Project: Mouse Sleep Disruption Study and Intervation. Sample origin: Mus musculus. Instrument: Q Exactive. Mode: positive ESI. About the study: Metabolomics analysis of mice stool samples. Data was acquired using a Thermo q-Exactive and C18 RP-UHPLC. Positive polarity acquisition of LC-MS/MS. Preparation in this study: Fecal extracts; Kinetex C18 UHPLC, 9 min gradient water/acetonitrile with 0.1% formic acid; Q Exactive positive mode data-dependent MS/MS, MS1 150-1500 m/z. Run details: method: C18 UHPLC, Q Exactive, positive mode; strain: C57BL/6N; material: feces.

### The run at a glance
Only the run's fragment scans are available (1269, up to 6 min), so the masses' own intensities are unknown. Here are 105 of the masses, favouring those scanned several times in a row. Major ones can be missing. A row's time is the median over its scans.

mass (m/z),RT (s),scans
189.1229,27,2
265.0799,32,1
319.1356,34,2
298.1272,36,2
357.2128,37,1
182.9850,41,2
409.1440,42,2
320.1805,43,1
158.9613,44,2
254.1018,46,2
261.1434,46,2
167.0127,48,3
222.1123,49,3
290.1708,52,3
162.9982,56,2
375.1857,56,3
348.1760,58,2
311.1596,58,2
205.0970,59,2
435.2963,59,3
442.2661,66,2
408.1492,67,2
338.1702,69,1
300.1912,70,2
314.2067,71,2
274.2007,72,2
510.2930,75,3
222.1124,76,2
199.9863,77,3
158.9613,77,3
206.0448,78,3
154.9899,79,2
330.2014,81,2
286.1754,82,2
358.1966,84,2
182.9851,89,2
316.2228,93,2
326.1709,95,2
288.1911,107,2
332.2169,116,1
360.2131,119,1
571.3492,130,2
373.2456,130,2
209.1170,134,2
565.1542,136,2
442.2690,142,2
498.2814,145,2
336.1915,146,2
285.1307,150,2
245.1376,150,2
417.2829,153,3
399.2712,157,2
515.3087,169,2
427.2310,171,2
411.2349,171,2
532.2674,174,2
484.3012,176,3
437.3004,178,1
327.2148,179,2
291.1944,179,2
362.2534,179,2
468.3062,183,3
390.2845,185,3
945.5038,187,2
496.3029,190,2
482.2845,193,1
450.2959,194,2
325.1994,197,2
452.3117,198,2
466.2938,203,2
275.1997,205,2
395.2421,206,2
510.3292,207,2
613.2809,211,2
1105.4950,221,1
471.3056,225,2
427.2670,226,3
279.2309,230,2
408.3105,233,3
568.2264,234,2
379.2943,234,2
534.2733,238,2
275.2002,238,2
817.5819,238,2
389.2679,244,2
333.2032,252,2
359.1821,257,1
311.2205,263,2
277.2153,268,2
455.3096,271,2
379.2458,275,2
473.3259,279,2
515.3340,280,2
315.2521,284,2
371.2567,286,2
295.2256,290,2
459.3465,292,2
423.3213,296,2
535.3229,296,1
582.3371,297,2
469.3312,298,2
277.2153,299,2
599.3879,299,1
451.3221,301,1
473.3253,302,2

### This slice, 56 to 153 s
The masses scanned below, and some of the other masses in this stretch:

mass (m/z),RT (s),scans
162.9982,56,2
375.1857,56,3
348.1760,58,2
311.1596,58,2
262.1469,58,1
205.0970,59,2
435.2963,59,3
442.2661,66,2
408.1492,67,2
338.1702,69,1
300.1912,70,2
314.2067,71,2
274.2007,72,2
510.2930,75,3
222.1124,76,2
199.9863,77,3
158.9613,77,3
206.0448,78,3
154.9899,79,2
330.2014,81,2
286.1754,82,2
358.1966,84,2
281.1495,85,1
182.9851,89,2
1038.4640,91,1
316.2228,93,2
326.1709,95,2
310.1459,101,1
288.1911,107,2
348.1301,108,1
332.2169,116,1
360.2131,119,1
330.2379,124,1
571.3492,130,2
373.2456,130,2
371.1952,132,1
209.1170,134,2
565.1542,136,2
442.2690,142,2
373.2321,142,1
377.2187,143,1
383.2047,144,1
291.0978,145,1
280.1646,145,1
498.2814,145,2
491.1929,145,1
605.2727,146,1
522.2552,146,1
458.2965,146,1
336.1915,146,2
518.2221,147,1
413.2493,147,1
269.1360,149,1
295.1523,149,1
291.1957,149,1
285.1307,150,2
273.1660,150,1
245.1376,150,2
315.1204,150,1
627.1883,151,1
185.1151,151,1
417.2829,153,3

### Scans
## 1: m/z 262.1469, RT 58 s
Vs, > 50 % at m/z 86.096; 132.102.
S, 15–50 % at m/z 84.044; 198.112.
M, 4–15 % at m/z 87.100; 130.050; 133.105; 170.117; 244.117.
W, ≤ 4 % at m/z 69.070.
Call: Ion C11H21N2O5+, likely [M+H]+ of C11H20N2O5; structure open. The selected precursor is its M+1 isotope peak. Confidence 0.71.

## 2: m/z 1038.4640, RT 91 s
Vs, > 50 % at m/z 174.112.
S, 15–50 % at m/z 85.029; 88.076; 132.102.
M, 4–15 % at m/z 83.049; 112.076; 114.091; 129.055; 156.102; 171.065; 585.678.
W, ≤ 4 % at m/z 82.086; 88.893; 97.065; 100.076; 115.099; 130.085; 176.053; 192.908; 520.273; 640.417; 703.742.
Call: Low-mass fragments fit 88.076 C4H10NO+, 85.029 C4H5O2+.

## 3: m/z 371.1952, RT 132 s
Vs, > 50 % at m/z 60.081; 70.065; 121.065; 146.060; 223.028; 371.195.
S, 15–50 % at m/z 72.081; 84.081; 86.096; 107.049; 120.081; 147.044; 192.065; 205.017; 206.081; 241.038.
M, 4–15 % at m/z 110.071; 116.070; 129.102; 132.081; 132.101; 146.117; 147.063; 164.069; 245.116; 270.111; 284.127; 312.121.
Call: Ion C21H27N2O4+, likely [M]+ of C21H27N2O4; structure open. Confidence 0.83. Likely class: Carboxylic acids and derivatives.
Peak assignments:
  60.081: C3H10N+
  70.065: C4H8N+
  72.081: C4H10N+
  84.081: C5H10N+
  86.096: C5H12N+
  107.049: C7H7O+
  116.070: C5H10NO2+
  120.081: C8H10N+
  121.065: C8H9O+
  129.102: C6H13N2O+
  132.081: C9H10N+
  132.101: C6H14NO2+
  146.060: C9H8NO+
  146.117: C7H16NO2+
  147.044: C9H7O2+
  192.065: C10H10NO3+ loss of C11H17NO
  206.081: C11H12NO3+ loss of C10H15NO
  241.038: C13H7NO4+•
  245.116: C15H17O3+ loss of C6H10N2O
  270.111: C16H16NO3+ loss of C5H11NO
  284.127: C17H18NO3+ loss of C4H9NO
  312.121: C18H18NO4+ loss of C3H9N
  371.195: precursor
Ranked candidates for C21H27N2O4 [M]+:
  C[N+](C)(C)C(Cc1ccc(O)cc1)C(=O)NC(Cc1ccccc1)C(=O)O (in silico) 22%
  none of these 78%

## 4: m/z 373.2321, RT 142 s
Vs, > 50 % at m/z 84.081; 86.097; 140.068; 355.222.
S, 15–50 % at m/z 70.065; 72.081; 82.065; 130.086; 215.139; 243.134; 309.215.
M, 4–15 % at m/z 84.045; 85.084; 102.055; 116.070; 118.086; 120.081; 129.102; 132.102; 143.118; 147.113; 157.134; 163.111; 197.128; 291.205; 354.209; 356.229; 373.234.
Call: Ion formula probably C18H33N2O6+. Confidence 0.68.
Peak assignments:
  70.065: C4H8N+
  72.081: C4H10N+
  82.065: C5H8N+
  84.045: C4H6NO+
  84.081: C5H10N+
  86.097: C5H12N+
  102.055: C4H8NO2+
  116.070: C5H10NO2+
  118.086: C5H12NO2+
  120.081: C8H10N+
  129.102: C6H13N2O+
  130.086: C6H12NO2+
  132.102: C6H14NO2+
  143.118: C7H15N2O+
  147.113: C6H15N2O2+
  157.134: C8H17N2O+
  163.111: C11H15O+
  197.128: C10H17N2O2+ loss of C8H16O4
  215.139: C10H19N2O3+ loss of C8H14O3
  243.134: C11H19N2O4+ loss of C7H14O2
  291.205: C17H27N2O2+
  355.222: C18H31N2O5+ loss of H2O
  356.229: C18H32N2O5+•
  373.234: precursor

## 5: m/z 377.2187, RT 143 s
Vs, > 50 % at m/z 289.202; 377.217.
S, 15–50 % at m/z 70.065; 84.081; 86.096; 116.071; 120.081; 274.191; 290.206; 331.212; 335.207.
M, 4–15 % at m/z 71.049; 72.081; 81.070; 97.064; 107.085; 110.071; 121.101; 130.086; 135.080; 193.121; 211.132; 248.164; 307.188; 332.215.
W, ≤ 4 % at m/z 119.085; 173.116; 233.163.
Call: Ion formula probably C19H29N4O4+. This ion alone may not settle the call. Confidence 0.61.
Peak assignments:
  70.065: C4H8N+
  71.049: C4H7O+
  72.081: C4H10N+
  81.070: C6H9+
  84.081: C5H10N+
  86.096: C5H12N+
  97.064: C6H9O+
  107.085: C8H11+
  110.071: C5H8N3+
  116.071: C5H10NO2+
  119.085: C9H11+
  120.081: C8H10N+
  121.101: C9H13+
  130.086: C6H12NO2+
  135.080: C9H11O+
  173.116: C9H17O3+
  193.121: C12H17O2+ loss of C7H12N4O2
  211.132: C12H19O3+ loss of C7H10N4O
  233.163: C14H21N2O+ loss of C5H8N2O3
  248.164: C15H22NO2+ loss of C4H7N3O2
  274.191: C16H24N3O+ loss of C3H5NO3
  289.202: C16H25N4O+ loss of C3H4O3
  331.212: C18H27N4O2+ loss of CH2O2
  335.207: C17H27N4O3+ loss of C2H2O
  377.217: precursor

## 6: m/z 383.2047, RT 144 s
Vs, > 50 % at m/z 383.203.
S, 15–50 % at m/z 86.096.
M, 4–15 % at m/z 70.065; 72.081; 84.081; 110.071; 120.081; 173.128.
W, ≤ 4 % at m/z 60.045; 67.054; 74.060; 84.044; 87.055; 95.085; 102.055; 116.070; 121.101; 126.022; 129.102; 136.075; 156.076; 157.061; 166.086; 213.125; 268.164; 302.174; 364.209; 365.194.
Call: Candidate ion formulas, none certain: C14H32N4O6P+, score 0.24. Losses from the precursor: H2O to 365.194. Low-mass fragments fit 156.076 C6H10N3O2+, 121.101 C9H13+, 120.081 C8H10N+, 116.070 C5H10NO2+, 102.055 C4H8NO2+, 95.085 C7H11+, 87.055 C3H7N2O+, 86.096 C5H12N+, 84.081 C5H10N+, 84.044 C4H6NO+, 74.060 C3H8NO+, 72.081 C4H10N+, 70.065 C4H8N+, 67.054 C5H7+, 60.045 C2H6NO+.

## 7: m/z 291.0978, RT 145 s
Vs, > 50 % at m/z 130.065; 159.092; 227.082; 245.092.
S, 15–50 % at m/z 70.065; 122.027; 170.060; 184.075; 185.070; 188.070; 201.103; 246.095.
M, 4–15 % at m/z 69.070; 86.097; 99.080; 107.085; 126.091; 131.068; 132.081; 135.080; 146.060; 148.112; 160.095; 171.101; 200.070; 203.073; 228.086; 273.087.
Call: [M+H]+ of C14H14N2O5; best candidate, uncertain: Malonyltryptophan, O=C(O)CC(=O)NC(Cc1c[nH]c2ccccc12)C(=O)O. Confidence 0.58. Likely class: Carboxylic acids and derivatives.
Peak assignments:
  69.070: C5H9+
  70.065: C4H8N+
  99.080: C6H11O+ loss of C8H4N2O4
  107.085: C8H11+ loss of C6H4N2O5
  130.065: C9H8N+ loss of C5H7NO5
  132.081: C9H10N+ loss of C5H5NO5
  135.080: C9H11O+ loss of C5H4N2O4
  146.060: C9H8NO+ loss of C5H7NO4
  159.092: C10H11N2+ loss of C4H4O5
  170.060: C11H8NO+ loss of C3H7NO4
  184.075: C12H10NO+ loss of C2H5NO4
  185.070: C11H9N2O+ loss of C3H6O4
  188.070: C11H10NO2+ loss of C3H5NO3
  200.070: C12H10NO2+ loss of C2H5NO3
  201.103: C12H13N2O+ loss of C2H2O4
  227.082: C13H11N2O2+ loss of CH2O2 + H2O
  245.092: C13H13N2O3+ loss of CH2O2
  273.087: C14H13N2O4+ loss of H2O
Ranked candidates for C14H14N2O5 [M+H]+:
  Malonyltryptophan, O=C(O)CC(=O)NC(Cc1c[nH]c2ccccc12)C(=O)O 58%
  none of these 42%

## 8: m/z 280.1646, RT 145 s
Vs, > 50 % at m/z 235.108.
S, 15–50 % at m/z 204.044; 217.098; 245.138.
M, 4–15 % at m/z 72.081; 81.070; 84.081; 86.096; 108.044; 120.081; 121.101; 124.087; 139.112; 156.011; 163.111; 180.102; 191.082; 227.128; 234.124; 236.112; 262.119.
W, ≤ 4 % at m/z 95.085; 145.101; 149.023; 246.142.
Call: Ion formula probably C14H22N3O3+. Confidence 0.66.
Peak assignments:
  72.081: C4H10N+
  81.070: C6H9+ loss of C8H13N3O3
  84.081: C5H10N+ loss of C9H12N2O3
  86.096: C5H12N+ loss of C9H10N2O3
  108.044: C6H6NO+ loss of C8H16N2O2
  120.081: C8H10N+ loss of C6H12N2O3
  121.101: C9H13+ loss of C5H9N3O3
  124.087: C6H10N3+ loss of C8H12O3
  139.112: C9H15O+ loss of C5H7N3O2
  163.111: C11H15O+ loss of C3H7N3O2
  180.102: C10H14NO2+ loss of C4H8N2O
  191.082: C10H11N2O2+ loss of C4H11NO
  217.098: C12H13N2O2+
  234.124: C12H16N3O2+ loss of C2H6O
  235.108: C12H15N2O3+ loss of C2H7N

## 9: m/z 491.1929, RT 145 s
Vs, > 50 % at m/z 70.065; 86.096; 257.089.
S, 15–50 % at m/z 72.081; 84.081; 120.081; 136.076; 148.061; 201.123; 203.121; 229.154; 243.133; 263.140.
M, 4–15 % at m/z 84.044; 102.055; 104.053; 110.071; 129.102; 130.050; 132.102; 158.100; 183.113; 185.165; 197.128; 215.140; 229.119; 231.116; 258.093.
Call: Ion formula probably C24H28N4NaO6+. Confidence 0.66.
Peak assignments:
  70.065: C4H8N+
  72.081: C4H10N+
  84.044: C4H6NO+
  84.081: C5H10N+
  86.096: C5H12N+
  102.055: C4H8NO2+
  110.071: C5H8N3+
  120.081: C8H10N+
  129.102: C6H13N2O+
  130.050: C5H8NO3+
  132.102: C6H14NO2+
  136.076: C8H10NO+
  148.061: C5H10NO4+
  183.113: C9H15N2O2+
  185.165: C10H21N2O+
  197.128: C10H17N2O2+
  201.123: C9H17N2O3+
  229.154: C11H21N2O3+
  243.133: C11H19N2O4+

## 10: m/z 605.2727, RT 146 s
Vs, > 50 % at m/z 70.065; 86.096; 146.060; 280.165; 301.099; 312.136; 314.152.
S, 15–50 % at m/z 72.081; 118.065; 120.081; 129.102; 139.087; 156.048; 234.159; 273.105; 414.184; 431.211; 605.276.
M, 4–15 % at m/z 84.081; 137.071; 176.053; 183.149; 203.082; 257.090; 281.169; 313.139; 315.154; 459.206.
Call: Low-mass fragments fit 120.081 C8H10N+, 118.065 C8H8N+, 86.096 C5H12N+, 84.081 C5H10N+, 72.081 C4H10N+, 70.065 C4H8N+.

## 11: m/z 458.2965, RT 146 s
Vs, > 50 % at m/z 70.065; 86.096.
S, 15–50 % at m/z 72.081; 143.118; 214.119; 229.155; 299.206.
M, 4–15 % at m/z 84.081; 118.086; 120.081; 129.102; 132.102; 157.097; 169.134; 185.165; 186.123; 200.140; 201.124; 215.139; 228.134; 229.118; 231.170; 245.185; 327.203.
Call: Ion C21H40N5O6+, likely [M+H]+ of C21H39N5O6; structure open. Confidence 0.85.
Peak assignments:
  70.065: C4H8N+
  72.081: C4H10N+
  84.081: C5H10N+
  86.096: C5H12N+
  118.086: C5H12NO2+
  120.081: C8H10N+
  129.102: C6H13N2O+
  132.102: C6H14NO2+
  143.118: C7H15N2O+
  157.097: C7H13N2O2+
  169.134: C9H17N2O+
  185.165: C10H21N2O+
  186.123: C8H16N3O2+
  200.140: C9H18N3O2+
  201.124: C9H17N2O3+
  214.119: C9H16N3O3+
  215.139: C10H19N2O3+
  228.134: C10H18N3O3+
  229.118: C10H17N2O4+
  229.155: C11H21N2O3+
  231.170: C11H23N2O3+
  245.185: C12H25N2O3+
  299.206: C14H27N4O3+ loss of C7H13NO3
  327.203: C15H27N4O4+ loss of C6H13NO2

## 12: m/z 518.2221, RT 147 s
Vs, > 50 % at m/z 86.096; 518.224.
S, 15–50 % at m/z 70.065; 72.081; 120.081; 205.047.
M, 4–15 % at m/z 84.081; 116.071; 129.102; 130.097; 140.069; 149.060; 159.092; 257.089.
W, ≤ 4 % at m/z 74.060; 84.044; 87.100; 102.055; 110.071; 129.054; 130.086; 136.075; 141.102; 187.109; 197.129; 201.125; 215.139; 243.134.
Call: Ion formula probably C22H33N5NaO8+. This ion alone may not settle the call. Confidence 0.89.
Peak assignments:
  70.065: C4H8N+
  72.081: C4H10N+
  74.060: C3H8NO+
  84.044: C4H6NO+
  84.081: C5H10N+
  86.096: C5H12N+
  102.055: C4H8NO2+
  110.071: C5H8N3+
  116.071: C5H10NO2+
  120.081: C8H10N+
  129.054: C6H9O3+
  129.102: C6H13N2O+
  130.086: C6H12NO2+
  130.097: C5H12N3O+
  136.075: C8H10NO+
  140.069: C5H11NNaO2+
  141.102: C7H13N2O+
  149.060: C9H9O2+
  159.092: C10H11N2+
  201.125: C12H18NaO+
  518.224: precursor

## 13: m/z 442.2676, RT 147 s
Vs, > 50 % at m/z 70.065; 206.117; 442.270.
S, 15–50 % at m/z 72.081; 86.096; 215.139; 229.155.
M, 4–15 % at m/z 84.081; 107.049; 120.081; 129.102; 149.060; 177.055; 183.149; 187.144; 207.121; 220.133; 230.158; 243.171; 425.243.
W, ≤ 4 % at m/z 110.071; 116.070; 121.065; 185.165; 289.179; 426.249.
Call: Ion formula C25H36N3O4+; adduct and structure open. This scan alone may not settle the call. Confidence 0.92.
Peak assignments:
  70.065: C4H8N+
  72.081: C4H10N+
  84.081: C5H10N+
  86.096: C5H12N+
  107.049: C7H7O+
  120.081: C8H10N+
  129.102: C6H13N2O+
  149.060: C9H9O2+
  177.055: C10H9O3+
  183.149: C10H19N2O+
  187.144: C9H19N2O2+
  206.117: C12H16NO2+
  215.139: C10H19N2O3+
  220.133: C13H18NO2+
  229.155: C11H21N2O3+
  243.171: C12H23N2O3+ loss of C13H13NO
  425.243: C25H33N2O4+ loss of NH3
  442.270: precursor

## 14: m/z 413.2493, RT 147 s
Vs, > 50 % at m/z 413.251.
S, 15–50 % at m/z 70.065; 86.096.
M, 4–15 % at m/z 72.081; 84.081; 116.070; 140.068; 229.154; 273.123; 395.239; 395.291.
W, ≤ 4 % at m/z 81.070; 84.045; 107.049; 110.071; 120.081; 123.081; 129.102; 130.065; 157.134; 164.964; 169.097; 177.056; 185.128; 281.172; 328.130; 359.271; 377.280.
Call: Losses from the precursor: H2O to 395.239. Low-mass fragments fit 130.065 C9H8N+, 120.081 C8H10N+, 116.070 C5H10NO2+, 86.096 C5H12N+, 84.081 C5H10N+, 72.081 C4H10N+, 70.065 C4H8N+.

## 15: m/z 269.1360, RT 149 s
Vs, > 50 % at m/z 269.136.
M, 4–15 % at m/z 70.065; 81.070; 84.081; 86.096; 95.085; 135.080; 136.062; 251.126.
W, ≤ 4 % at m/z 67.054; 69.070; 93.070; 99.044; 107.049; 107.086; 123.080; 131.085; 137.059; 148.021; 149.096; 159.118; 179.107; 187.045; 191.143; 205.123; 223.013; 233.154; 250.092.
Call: Losses from the precursor: H2O to 251.126. Low-mass fragments fit 159.118 C12H15+, 131.085 C10H11+, 107.086 C8H11+, 95.085 C7H11+, 93.070 C7H9+, 86.096 C5H12N+, 84.081 C5H10N+, 81.070 C6H9+, 70.065 C4H8N+, 69.070 C5H9+, 67.054 C5H7+.

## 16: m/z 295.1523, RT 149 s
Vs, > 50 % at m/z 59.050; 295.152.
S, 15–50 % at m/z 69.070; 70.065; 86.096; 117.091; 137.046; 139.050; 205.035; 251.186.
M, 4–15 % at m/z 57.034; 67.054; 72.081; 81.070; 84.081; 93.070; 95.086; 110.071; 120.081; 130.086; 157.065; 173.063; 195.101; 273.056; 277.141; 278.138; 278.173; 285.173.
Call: Losses from the precursor: H2O to 277.141. Low-mass fragments fit 120.081 C8H10N+, 95.086 C7H11+, 93.070 C7H9+, 86.096 C5H12N+, 84.081 C5H10N+, 81.070 C6H9+, 72.081 C4H10N+, 70.065 C4H8N+, 69.070 C5H9+, 67.054 C5H7+, 59.050 C3H7O+, 57.034 C3H5O+.

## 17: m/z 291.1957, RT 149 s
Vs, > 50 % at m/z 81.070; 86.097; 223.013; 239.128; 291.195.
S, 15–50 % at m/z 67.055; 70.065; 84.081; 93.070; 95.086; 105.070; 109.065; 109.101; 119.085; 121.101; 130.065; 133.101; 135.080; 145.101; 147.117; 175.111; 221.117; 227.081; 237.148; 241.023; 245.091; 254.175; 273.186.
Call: Losses from the precursor: H2O to 273.186. Low-mass fragments fit 147.117 C11H15+, 145.101 C11H13+, 133.101 C10H13+, 121.101 C9H13+, 119.085 C9H11+, 109.101 C8H13+, 105.070 C8H9+, 95.086 C7H11+, 93.070 C7H9+, 86.097 C5H12N+, 84.081 C5H10N+, 81.070 C6H9+, 70.065 C4H8N+, 67.055 C5H7+.

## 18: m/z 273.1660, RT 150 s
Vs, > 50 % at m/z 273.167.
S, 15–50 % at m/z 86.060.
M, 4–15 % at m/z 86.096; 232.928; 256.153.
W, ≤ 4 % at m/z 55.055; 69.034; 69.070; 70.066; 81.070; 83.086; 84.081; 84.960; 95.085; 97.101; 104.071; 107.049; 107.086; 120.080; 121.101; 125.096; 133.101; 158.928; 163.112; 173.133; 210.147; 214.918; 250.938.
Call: Low-mass fragments fit 107.086 C8H11+, 97.101 C7H13+, 95.085 C7H11+, 83.086 C6H11+, 81.070 C6H9+, 70.066 C4H8N+.

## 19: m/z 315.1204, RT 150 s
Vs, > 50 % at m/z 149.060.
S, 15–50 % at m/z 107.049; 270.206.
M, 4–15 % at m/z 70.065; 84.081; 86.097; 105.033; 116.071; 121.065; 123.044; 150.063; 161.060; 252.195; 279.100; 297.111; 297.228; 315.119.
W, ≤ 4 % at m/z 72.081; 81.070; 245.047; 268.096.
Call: Low-mass fragments fit 86.097 C5H12N+, 84.081 C5H10N+, 70.065 C4H8N+.

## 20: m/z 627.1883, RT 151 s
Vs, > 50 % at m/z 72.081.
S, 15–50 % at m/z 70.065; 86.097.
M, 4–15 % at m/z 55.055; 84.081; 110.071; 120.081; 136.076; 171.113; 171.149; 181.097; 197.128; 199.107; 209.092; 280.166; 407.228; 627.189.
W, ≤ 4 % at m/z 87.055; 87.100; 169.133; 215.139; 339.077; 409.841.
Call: Candidate ion formulas, none certain: C23H35N2O18+, score 0.14. Low-mass fragments fit 120.081 C8H10N+, 86.097 C5H12N+, 84.081 C5H10N+, 72.081 C4H10N+, 70.065 C4H8N+.

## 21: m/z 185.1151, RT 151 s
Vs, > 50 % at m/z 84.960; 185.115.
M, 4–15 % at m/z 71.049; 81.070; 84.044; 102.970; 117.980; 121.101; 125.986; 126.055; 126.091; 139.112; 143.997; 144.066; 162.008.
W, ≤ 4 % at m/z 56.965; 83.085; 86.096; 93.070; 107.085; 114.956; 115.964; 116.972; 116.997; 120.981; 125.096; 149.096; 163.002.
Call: No confident match or formula.

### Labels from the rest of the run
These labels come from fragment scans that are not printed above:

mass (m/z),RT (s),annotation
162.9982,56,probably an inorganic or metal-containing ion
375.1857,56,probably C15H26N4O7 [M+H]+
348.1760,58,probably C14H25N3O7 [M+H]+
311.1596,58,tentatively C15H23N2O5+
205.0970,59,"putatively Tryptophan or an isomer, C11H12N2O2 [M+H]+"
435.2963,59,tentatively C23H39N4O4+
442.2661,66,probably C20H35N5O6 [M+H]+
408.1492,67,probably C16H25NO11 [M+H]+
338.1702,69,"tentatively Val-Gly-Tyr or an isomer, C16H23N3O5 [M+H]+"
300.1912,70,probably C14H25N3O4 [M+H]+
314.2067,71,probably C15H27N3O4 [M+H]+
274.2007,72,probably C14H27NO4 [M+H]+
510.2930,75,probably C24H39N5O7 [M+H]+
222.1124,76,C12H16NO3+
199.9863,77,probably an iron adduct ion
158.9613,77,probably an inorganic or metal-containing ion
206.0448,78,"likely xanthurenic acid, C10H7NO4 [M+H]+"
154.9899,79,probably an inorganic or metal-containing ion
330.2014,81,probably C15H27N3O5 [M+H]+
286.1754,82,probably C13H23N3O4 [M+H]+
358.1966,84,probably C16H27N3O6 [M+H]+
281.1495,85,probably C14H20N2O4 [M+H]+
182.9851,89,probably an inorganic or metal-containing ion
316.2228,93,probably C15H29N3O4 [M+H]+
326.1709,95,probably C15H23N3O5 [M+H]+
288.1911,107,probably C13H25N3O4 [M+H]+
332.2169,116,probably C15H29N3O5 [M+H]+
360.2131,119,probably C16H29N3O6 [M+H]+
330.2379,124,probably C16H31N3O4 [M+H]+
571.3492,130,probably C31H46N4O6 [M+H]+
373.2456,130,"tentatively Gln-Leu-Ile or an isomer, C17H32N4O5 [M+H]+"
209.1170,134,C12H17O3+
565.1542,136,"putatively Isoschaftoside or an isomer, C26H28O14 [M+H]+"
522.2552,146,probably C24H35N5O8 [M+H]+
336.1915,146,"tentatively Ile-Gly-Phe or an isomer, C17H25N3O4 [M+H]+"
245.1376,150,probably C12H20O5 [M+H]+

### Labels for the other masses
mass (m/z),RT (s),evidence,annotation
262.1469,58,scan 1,perhaps an isotope peak of C11H21N2O5+
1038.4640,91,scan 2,unknown
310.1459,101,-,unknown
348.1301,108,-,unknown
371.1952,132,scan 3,probably C21H27N2O4 [M]+
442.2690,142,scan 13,probably C25H36N3O4+
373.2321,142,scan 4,tentatively C18H33N2O6+
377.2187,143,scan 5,tentatively C19H29N4O4+
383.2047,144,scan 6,unknown
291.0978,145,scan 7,"tentatively Malonyltryptophan, C14H14N2O5 [M+H]+"
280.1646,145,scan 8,tentatively C14H22N3O3+
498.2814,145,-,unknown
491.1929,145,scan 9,tentatively C24H28N4NaO6+
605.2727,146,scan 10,unknown
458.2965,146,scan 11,probably C21H39N5O6 [M+H]+
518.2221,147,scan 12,tentatively C22H33N5NaO8+
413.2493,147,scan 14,unknown
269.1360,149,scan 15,unknown
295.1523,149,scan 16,unknown
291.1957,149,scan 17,unknown
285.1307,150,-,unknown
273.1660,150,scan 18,unknown
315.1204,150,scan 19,unknown
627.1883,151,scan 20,unknown
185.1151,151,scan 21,unknown
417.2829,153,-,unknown